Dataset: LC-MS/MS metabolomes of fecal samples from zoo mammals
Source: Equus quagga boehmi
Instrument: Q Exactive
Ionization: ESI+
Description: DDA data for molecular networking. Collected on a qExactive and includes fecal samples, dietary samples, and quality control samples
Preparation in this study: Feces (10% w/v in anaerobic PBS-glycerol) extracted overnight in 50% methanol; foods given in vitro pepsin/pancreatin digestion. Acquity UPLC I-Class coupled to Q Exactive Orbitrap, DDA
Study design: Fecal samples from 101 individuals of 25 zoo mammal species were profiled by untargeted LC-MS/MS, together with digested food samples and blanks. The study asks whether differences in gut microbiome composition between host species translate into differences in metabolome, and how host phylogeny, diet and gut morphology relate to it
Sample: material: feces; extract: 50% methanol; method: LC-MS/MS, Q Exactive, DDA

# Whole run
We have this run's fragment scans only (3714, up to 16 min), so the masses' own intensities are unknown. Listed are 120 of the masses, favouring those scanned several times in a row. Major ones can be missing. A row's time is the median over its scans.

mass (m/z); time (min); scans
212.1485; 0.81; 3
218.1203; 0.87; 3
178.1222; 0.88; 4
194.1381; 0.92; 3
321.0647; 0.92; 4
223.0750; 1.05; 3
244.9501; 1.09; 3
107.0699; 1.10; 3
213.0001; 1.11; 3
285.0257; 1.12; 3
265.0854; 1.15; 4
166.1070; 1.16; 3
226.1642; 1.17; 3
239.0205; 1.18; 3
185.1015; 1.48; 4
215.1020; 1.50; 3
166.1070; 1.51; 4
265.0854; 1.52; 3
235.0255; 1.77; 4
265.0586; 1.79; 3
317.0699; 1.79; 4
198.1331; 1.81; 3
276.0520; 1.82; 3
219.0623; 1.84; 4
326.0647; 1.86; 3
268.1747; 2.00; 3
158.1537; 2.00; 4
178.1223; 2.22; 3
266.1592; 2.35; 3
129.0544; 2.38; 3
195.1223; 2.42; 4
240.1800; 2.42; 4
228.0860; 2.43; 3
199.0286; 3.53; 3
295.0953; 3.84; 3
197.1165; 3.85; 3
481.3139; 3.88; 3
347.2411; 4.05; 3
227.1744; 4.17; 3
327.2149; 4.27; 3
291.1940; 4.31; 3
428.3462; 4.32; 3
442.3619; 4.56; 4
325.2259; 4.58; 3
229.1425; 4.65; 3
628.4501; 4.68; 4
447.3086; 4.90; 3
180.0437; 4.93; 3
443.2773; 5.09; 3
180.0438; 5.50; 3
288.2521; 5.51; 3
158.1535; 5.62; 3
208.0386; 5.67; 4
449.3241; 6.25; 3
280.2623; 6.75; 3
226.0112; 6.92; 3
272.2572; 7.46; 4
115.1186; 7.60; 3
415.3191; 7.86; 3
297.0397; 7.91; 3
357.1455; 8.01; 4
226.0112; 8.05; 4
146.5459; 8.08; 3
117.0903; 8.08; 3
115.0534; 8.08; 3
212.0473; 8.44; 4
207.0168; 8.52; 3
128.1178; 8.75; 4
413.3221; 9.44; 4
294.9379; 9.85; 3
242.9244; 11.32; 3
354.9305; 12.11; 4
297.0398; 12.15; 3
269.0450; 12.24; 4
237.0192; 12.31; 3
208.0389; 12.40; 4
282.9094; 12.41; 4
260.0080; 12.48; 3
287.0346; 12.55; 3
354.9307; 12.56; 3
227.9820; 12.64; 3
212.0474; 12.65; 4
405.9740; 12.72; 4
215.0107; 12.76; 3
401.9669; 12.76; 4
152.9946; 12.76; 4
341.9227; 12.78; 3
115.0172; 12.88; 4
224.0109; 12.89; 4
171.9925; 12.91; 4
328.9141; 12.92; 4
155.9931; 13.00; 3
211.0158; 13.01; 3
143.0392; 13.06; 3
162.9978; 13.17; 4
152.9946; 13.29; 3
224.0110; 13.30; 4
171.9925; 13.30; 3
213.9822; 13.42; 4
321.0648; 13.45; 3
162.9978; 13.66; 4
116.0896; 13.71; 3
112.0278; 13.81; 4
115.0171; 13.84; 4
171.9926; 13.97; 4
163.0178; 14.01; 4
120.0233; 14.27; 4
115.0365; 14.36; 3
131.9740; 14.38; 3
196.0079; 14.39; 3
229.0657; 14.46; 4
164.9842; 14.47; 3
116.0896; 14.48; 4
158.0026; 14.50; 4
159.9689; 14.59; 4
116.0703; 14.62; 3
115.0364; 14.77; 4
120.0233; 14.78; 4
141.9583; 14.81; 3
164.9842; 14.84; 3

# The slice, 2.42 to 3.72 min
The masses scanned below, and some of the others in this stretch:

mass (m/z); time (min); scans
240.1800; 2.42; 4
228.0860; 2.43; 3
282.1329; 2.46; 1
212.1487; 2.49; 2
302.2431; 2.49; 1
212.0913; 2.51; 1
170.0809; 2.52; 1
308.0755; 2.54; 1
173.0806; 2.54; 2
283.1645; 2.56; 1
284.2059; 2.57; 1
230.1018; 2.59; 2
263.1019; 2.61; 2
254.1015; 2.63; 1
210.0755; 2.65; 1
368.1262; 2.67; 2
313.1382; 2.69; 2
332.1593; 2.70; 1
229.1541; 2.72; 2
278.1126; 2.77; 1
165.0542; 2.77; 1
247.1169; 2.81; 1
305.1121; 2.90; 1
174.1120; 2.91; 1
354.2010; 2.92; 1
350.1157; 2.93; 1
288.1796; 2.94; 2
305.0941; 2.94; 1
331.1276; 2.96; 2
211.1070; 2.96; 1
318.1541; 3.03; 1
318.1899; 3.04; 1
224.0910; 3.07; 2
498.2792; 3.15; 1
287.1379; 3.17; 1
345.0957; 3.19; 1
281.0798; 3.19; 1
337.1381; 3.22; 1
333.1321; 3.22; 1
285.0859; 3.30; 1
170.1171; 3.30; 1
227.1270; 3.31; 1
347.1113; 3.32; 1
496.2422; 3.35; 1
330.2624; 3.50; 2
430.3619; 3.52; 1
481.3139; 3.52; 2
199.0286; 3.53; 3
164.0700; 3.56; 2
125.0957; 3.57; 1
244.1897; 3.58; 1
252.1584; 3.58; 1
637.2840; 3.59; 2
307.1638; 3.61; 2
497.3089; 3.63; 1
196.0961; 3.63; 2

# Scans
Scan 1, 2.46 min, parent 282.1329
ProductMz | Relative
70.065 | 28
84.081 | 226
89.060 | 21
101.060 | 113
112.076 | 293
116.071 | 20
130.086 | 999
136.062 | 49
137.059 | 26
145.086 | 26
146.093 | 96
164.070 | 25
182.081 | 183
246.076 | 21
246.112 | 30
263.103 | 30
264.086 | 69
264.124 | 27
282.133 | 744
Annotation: C14H20NO5+; most likely C14H19NO5 as [M+H]+. No structure assigned.
Assigned peaks: 282.133 = C14H20NO5+ (precursor); 182.081 = C9H12NO3+; 130.086 = C6H12NO2+; 112.076 = C6H10NO+; 101.060 = C5H9O2+; 84.081 = C5H10N+

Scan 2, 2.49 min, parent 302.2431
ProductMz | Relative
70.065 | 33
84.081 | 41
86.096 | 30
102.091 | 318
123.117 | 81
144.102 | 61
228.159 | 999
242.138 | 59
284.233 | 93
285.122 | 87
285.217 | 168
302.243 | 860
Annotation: C15H32N3O3+; most likely C15H31N3O3 as [M+H]+. No structure assigned.
Assigned peaks: 302.243 = C15H32N3O3+ (precursor); 285.217 = C15H29N2O3+ (NH3 lost); 284.233 = C15H30N3O2+ (H2O lost); 228.159 = C12H22NO3+ (C3H10N2 lost); 144.102 = C7H14NO2+; 123.117 = C9H15+; 102.091 = C5H12NO+; 84.081 = C5H10N+

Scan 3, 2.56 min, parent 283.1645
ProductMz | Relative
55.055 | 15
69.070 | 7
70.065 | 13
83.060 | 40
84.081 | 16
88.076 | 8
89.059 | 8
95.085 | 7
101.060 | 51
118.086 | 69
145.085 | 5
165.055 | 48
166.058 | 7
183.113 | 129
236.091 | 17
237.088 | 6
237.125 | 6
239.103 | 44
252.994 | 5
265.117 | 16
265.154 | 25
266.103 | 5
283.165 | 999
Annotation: Formula only (level 4): C14H22N2O4, [M+H]+.
Assigned peaks: 283.165 = C14H23N2O4+ (precursor); 265.154 = C14H21N2O3+ (H2O lost); 239.103 = C11H15N2O4+ (C3H8 lost); 183.113 = C9H15N2O2+; 165.055 = C9H9O3+; 118.086 = C5H12NO2+; 101.060 = C5H9O2+; 95.085 = C7H11+; 88.076 = C4H10NO+; 84.081 = C5H10N+; 83.060 = C4H7N2+; 70.065 = C4H8N+; 69.070 = C5H9+; 55.055 = C4H7+

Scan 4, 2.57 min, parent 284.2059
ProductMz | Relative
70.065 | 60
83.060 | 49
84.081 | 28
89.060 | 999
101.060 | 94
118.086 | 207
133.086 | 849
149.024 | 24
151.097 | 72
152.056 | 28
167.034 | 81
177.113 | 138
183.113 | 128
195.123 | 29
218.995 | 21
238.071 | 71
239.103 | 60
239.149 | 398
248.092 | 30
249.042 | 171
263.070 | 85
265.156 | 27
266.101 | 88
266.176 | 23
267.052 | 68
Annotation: The ion is C12H30NO6+. Likely class: Organooxygen compounds.
Assigned peaks: 239.149 = C10H23O6+ (C2H7N lost); 151.097 = C6H15O4+; 133.086 = C6H13O3+; 101.060 = C5H9O2+; 89.060 = C4H9O2+

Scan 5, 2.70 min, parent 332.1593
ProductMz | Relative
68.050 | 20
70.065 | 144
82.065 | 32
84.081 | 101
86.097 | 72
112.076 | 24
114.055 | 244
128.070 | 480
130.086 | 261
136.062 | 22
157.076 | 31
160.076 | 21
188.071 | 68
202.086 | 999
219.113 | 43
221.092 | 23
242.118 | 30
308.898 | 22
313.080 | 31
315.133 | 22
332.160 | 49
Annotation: C17H22N3O4+; most likely C17H21N3O4 as [M+H]+. No structure assigned.
Assigned peaks: 332.160 = C17H22N3O4+ (precursor); 219.113 = C12H15N2O2+; 202.086 = C12H12NO2+; 188.071 = C11H10NO2+; 130.086 = C6H12NO2+; 128.070 = C6H10NO2+; 114.055 = C5H8NO2+; 86.097 = C5H12N+; 84.081 = C5H10N+; 70.065 = C4H8N+

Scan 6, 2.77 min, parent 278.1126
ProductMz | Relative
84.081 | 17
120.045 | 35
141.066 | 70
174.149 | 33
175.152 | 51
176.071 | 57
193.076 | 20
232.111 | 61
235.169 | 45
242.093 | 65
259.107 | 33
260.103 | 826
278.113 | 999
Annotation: C13H16N3O4+; most likely C13H15N3O4 as [M+H]+. No structure assigned.
Assigned peaks: 278.113 = C13H16N3O4+ (precursor); 260.103 = C13H14N3O3+ (H2O lost); 242.093 = C13H12N3O2+ (2 H2O lost); 176.071 = C10H10NO2+; 141.066 = C6H9N2O2+; 120.045 = C7H6NO+

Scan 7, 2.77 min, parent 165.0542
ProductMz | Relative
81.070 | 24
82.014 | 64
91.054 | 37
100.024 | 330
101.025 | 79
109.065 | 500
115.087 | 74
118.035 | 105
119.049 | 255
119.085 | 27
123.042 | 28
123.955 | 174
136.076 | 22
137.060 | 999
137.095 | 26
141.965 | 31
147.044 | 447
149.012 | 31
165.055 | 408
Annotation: The ion is C9H9O3+.
Assigned peaks: 165.055 = C9H9O3+ (precursor); 147.044 = C9H7O2+ (H2O lost); 137.060 = C8H9O2+ (CO lost); 119.049 = C8H7O+ (CH2O2 lost); 109.065 = C7H9O+ (C2O2 lost)

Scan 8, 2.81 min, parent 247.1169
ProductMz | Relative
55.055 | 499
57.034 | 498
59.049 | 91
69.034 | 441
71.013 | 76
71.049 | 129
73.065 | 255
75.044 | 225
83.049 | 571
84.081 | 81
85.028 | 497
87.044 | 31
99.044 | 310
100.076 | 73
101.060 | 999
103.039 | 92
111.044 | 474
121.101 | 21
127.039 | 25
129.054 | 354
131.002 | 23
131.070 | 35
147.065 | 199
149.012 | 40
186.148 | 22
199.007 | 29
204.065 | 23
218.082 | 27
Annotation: Tentative composition C11H19O6+.
Assigned peaks: 147.065 = C6H11O4+; 129.054 = C6H9O3+; 111.044 = C6H7O2+; 103.039 = C4H7O3+; 101.060 = C5H9O2+; 99.044 = C5H7O2+; 85.028 = C4H5O2+; 83.049 = C5H7O+; 75.044 = C3H7O2+; 73.065 = C4H9O+; 71.049 = C4H7O+; 71.013 = C3H3O2+; 69.034 = C4H5O+; 59.049 = C3H7O+; 57.034 = C3H5O+; 55.055 = C4H7+

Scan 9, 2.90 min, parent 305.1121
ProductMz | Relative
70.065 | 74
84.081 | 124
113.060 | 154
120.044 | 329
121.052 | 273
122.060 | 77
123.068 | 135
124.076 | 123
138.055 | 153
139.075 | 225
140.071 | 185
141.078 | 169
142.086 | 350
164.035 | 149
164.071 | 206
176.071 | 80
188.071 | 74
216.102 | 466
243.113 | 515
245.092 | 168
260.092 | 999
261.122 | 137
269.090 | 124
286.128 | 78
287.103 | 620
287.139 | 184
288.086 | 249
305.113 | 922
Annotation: The ion is C15H17N2O5+.
Assigned peaks: 305.113 = C15H17N2O5+ (precursor); 288.086 = C15H14NO5+ (NH3 lost); 287.103 = C15H15N2O4+ (H2O lost); 260.092 = C14H14NO4+ (CH3NO lost); 245.092 = C13H13N2O3+ (C2H4O2 lost); 243.113 = C14H15N2O2+ (CH2O3 lost); 216.102 = C13H14NO2+ (C2H3NO3 lost); 188.071 = C11H10NO2+; 176.071 = C10H10NO2+; 164.071 = C9H10NO2+; 164.035 = C8H6NO3+; 142.086 = C7H12NO2+; 140.071 = C7H10NO2+; 139.075 = C8H11O2+; 138.055 = C7H8NO2+; 124.076 = C7H10NO+; 123.068 = C7H9NO+•; 122.060 = C7H8NO+; 121.052 = C7H7NO+•; 120.044 = C7H6NO+; 113.060 = C6H9O2+; 84.081 = C5H10N+; 70.065 = C4H8N+

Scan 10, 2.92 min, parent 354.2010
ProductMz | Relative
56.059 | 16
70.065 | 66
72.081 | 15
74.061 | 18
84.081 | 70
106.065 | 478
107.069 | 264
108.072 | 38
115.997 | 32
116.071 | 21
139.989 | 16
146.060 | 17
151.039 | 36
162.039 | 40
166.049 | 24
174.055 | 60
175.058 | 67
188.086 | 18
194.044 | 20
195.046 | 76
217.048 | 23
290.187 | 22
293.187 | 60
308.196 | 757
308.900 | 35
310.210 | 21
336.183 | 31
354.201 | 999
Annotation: Tentative composition C17H28N3O5+. This ion alone may not settle the call.
Assigned peaks: 354.201 = C17H28N3O5+ (precursor); 308.196 = C16H26N3O3+ (CH2O2 lost); 293.187 = C16H25N2O3+ (CH3NO2 lost); 174.055 = C10H8NO2+; 162.039 = C5H8NO5+; 151.039 = C8H7O3+; 106.065 = C7H8N+; 84.081 = C5H10N+; 70.065 = C4H8N+

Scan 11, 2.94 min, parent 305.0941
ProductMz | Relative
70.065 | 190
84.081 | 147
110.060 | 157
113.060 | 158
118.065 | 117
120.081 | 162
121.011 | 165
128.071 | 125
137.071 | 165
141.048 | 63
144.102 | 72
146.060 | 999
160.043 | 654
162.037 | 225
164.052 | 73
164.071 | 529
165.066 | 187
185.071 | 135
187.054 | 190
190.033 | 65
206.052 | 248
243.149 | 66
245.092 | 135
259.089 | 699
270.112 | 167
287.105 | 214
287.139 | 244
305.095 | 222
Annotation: C15H17N2O3S+; most likely C15H16N2O3S as [M+H]+. No structure assigned.
Structure candidates, most likely first: CC1(C)SC2C(N=Cc3ccccc3)C(=O)N2C1C(=O)O as [M+H]+ (in silico) (0.15); CC1(C)SC2N(C(=O)C2(N)C(O)c2ccccc2)C1C(=O)O as [M+H-H2O]+ (0.07); not listed (0.78)
Assigned peaks: 305.095 = C15H17N2O3S+ (precursor); 259.089 = C14H15N2OS+ (CH2O2 lost); 245.092 = C13H13N2O3+ (C2H4S lost); 206.052 = C10H10N2OS+•; 190.033 = C10H8NOS+; 187.054 = C7H11N2O2S+; 185.071 = C11H9N2O+; 165.066 = C8H9N2O2+; 164.071 = C9H10NO2+; 164.052 = C9H10NS+; 162.037 = C9H8NS+; 160.043 = C6H10NO2S+; 146.060 = C9H8NO+; 141.048 = C6H9N2S+; 137.071 = C7H9N2O+; 128.071 = C6H10NO2+; 121.011 = C7H5S+; 120.081 = C8H10N+; 118.065 = C8H8N+; 113.060 = C6H9O2+; 110.060 = C6H8NO+; 84.081 = C5H10N+; 70.065 = C4H8N+

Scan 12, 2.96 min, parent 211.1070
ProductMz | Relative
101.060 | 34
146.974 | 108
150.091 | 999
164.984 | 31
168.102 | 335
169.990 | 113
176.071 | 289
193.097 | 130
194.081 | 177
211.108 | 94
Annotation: C10H15N2O3+; most likely C10H14N2O3 as [M+H]+. No structure assigned.
Assigned peaks: 211.108 = C10H15N2O3+ (precursor); 194.081 = C10H12NO3+ (NH3 lost); 193.097 = C10H13N2O2+ (H2O lost); 176.071 = C10H10NO2+ (H2O + NH3 lost); 168.102 = C9H14NO2+ (HNCO lost); 150.091 = C9H12NO+ (CH3NO2 lost)

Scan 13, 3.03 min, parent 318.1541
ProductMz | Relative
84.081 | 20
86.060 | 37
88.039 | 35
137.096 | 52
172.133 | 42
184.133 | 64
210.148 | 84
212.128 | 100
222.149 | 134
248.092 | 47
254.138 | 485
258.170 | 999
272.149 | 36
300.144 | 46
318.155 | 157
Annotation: Tentative composition C14H24NO7+.
Assigned peaks: 318.155 = C14H24NO7+ (precursor); 300.144 = C14H22NO6+ (H2O lost); 254.138 = C13H20NO4+ (CH2O2 + H2O lost); 248.092 = C13H14NO4+; 222.149 = C13H20NO2+ (CH4O5 lost); 212.128 = C11H18NO3+; 210.148 = C12H20NO2+; 184.133 = C10H18NO2+; 172.133 = C9H18NO2+; 137.096 = C9H13O+

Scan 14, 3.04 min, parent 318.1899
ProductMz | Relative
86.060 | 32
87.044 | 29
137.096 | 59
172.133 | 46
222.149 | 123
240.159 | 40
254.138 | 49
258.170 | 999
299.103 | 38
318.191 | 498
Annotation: C15H28NO6+; most likely C15H27NO6 as [M+H]+. No structure assigned. Likely class: Carboxylic acids and derivatives.
Assigned peaks: 318.191 = C15H28NO6+ (precursor); 258.170 = C13H24NO4+ (C2H4O2 lost); 254.138 = C13H20NO4+; 222.149 = C13H20NO2+; 172.133 = C9H18NO2+; 137.096 = C9H13O+

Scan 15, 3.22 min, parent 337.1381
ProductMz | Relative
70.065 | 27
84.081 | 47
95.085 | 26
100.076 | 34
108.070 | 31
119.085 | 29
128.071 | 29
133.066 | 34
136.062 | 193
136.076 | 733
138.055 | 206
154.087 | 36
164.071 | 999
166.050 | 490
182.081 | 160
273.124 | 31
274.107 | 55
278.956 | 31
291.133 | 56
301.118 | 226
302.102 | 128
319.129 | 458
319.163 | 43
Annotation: The ion is C16H21N2O6+.
Assigned peaks: 319.129 = C16H19N2O5+ (H2O lost); 302.102 = C16H16NO5+ (H2O + NH3 lost); 301.118 = C16H17N2O4+ (2 H2O lost); 274.107 = C15H16NO4+ (CH5NO2 lost); 182.081 = C9H12NO3+; 166.050 = C8H8NO3+; 164.071 = C9H10NO2+; 138.055 = C7H8NO2+; 136.076 = C8H10NO+; 84.081 = C5H10N+

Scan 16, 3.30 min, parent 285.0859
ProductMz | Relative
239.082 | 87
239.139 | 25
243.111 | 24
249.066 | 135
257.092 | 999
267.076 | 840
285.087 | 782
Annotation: C15H13N2O4+; most likely C15H12N2O4 as [M+H]+. No structure assigned.
Structure candidates for C15H12N2O4 [M+H]+, most likely first: 1-(2-carboxyethyl)-3-carboxy-beta-carboline, O=C(O)CCc1nc(C(=O)O)cc2c1[nH]c1ccccc12 (0.48); not listed (0.52)
Assigned peaks: 285.087 = C15H13N2O4+ (precursor); 267.076 = C15H11N2O3+ (H2O lost); 257.092 = C14H13N2O3+ (CO lost); 249.066 = C15H9N2O2+ (2 H2O lost)

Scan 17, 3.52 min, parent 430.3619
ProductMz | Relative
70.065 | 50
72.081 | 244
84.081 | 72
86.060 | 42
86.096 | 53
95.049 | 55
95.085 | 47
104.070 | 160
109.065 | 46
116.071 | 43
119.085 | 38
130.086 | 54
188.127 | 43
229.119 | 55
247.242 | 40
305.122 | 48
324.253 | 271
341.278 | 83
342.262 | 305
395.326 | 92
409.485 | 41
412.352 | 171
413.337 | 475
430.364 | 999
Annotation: C23H48N3O4+; most likely C23H47N3O4 as [M+H]+. No structure assigned. Likely class: Fatty Acyls.
Structure candidates for C23H47N3O4 [M+H]+, most likely first: NCCCCNCCCNC(=O)CCCCCCC(O)CCCCCCCC(=O)O (in silico) (0.12); NCCCNCCCCNC(=O)CCCCCCC(O)CCCCCCCC(=O)O (in silico) (0.06); NCCCCNCCCNC(=O)C(O)CCCCCCC(=O)CCCCCCCO (in silico) (0.04); not listed (0.78)
Assigned peaks: 430.364 = C23H48N3O4+ (precursor); 413.337 = C23H45N2O4+ (NH3 lost); 412.352 = C23H46N3O3+ (H2O lost); 395.326 = C23H43N2O3+ (H2O + NH3 lost); 229.119 = C10H17N2O4+; 130.086 = C6H12NO2+; 119.085 = C9H11+; 116.071 = C5H10NO2+; 109.065 = C7H9O+; 104.070 = C4H10NO2+; 95.085 = C7H11+; 95.049 = C6H7O+; 86.096 = C5H12N+; 86.060 = C4H8NO+; 84.081 = C5H10N+; 72.081 = C4H10N+; 70.065 = C4H8N+

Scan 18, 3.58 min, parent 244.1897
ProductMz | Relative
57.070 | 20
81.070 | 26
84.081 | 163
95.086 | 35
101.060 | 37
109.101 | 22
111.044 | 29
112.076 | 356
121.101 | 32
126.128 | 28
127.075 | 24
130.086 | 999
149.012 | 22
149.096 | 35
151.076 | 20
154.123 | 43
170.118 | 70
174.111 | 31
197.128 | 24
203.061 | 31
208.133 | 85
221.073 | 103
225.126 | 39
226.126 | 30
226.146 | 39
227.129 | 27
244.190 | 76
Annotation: C13H26NO3+; most likely C13H25NO3 as [M+H]+. No structure assigned.
Assigned peaks: 244.190 = C13H26NO3+ (precursor); 170.118 = C9H16NO2+ (C4H10O lost); 154.123 = C9H16NO+ (C4H10O2 lost); 130.086 = C6H12NO2+; 112.076 = C6H10NO+; 84.081 = C5H10N+

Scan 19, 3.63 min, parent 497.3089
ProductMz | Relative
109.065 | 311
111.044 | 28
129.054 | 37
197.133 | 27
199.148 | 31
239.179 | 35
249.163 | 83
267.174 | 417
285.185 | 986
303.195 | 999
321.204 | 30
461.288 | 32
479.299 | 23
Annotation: C27H45O8+; most likely C27H44O8 as [M+H]+. No structure assigned.
Assigned peaks: 303.195 = C19H27O3+; 267.174 = C19H23O+; 249.163 = C19H21+; 109.065 = C7H9O+

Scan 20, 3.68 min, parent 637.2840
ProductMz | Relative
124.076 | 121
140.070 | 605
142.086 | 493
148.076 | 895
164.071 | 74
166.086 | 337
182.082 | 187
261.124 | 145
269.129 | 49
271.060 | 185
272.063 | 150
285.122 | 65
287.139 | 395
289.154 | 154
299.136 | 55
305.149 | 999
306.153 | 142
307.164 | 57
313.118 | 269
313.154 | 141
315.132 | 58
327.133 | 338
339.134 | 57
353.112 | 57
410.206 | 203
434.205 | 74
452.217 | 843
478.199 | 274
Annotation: C33H41N4O9+; most likely C33H40N4O9 as [M+H]+. No structure assigned. Likely class: Tetrapyrroles and derivatives.
Assigned peaks: 478.199 = C28H30O7+•; 452.217 = C25H30N3O5+; 410.206 = C23H28N3O4+; 353.112 = C19H17N2O5+; 339.134 = C19H19N2O4+; 327.133 = C18H19N2O4+; 313.154 = C18H21N2O3+; 313.118 = C17H17N2O4+; 307.164 = C16H23N2O4+; 305.149 = C16H21N2O4+; 289.154 = C16H21N2O3+; 287.139 = C16H19N2O3+; 272.063 = C10H12N2O7+•; 271.060 = C15H11O5+; 269.129 = C16H17N2O2+; 261.124 = C14H17N2O3+; 182.082 = C9H12NO3+; 166.086 = C9H12NO2+; 164.071 = C9H10NO2+; 148.076 = C9H10NO+; 142.086 = C7H12NO2+; 140.070 = C7H10NO2+; 124.076 = C7H10NO+

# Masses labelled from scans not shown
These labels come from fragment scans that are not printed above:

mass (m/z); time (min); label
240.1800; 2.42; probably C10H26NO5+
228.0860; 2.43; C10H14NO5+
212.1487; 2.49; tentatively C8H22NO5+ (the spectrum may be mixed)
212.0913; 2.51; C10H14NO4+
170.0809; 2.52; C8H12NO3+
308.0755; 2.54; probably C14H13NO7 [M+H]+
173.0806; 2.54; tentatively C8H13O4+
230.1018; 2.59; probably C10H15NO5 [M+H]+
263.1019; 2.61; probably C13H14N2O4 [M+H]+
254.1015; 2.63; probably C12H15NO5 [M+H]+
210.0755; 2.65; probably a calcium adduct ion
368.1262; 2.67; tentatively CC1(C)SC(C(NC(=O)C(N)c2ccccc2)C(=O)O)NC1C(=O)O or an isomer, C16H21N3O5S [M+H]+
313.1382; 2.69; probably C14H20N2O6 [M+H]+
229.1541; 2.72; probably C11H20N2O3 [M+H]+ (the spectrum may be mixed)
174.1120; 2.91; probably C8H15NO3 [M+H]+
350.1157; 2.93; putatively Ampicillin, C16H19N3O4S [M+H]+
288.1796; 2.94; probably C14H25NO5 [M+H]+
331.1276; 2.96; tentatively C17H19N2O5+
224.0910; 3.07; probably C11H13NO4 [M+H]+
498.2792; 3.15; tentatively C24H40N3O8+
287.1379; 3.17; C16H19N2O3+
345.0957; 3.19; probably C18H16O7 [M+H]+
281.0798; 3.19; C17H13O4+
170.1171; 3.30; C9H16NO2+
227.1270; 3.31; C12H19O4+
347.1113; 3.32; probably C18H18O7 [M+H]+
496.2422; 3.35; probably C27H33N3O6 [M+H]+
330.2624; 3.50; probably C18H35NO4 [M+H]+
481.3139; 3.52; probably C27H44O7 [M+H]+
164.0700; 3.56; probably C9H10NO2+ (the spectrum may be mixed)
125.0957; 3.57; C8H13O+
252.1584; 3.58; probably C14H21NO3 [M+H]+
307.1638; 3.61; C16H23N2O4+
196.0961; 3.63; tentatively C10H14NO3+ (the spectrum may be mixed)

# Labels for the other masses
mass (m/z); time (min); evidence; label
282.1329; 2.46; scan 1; probably C14H19NO5 [M+H]+
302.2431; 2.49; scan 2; probably C15H31N3O3 [M+H]+
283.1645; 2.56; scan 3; probably C14H22N2O4 [M+H]+
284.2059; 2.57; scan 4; C12H30NO6+
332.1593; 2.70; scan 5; probably C17H21N3O4 [M+H]+
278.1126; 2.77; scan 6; probably C13H15N3O4 [M+H]+
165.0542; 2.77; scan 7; C9H9O3+
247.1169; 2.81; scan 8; tentatively C11H19O6+
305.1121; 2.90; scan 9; C15H17N2O5+
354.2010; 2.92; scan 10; tentatively C17H28N3O5+
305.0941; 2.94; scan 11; probably C15H16N2O3S [M+H]+
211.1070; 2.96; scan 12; probably C10H14N2O3 [M+H]+
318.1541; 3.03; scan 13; tentatively C14H24NO7+
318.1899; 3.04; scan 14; probably C15H27NO6 [M+H]+
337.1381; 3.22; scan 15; C16H21N2O6+
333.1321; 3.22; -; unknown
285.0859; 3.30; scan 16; probably C15H12N2O4 [M+H]+
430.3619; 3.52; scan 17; probably C23H47N3O4 [M+H]+
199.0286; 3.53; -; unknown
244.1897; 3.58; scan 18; probably C13H25NO3 [M+H]+
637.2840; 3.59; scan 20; probably C33H40N4O9 [M+H]+
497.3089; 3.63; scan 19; probably C27H44O8 [M+H]+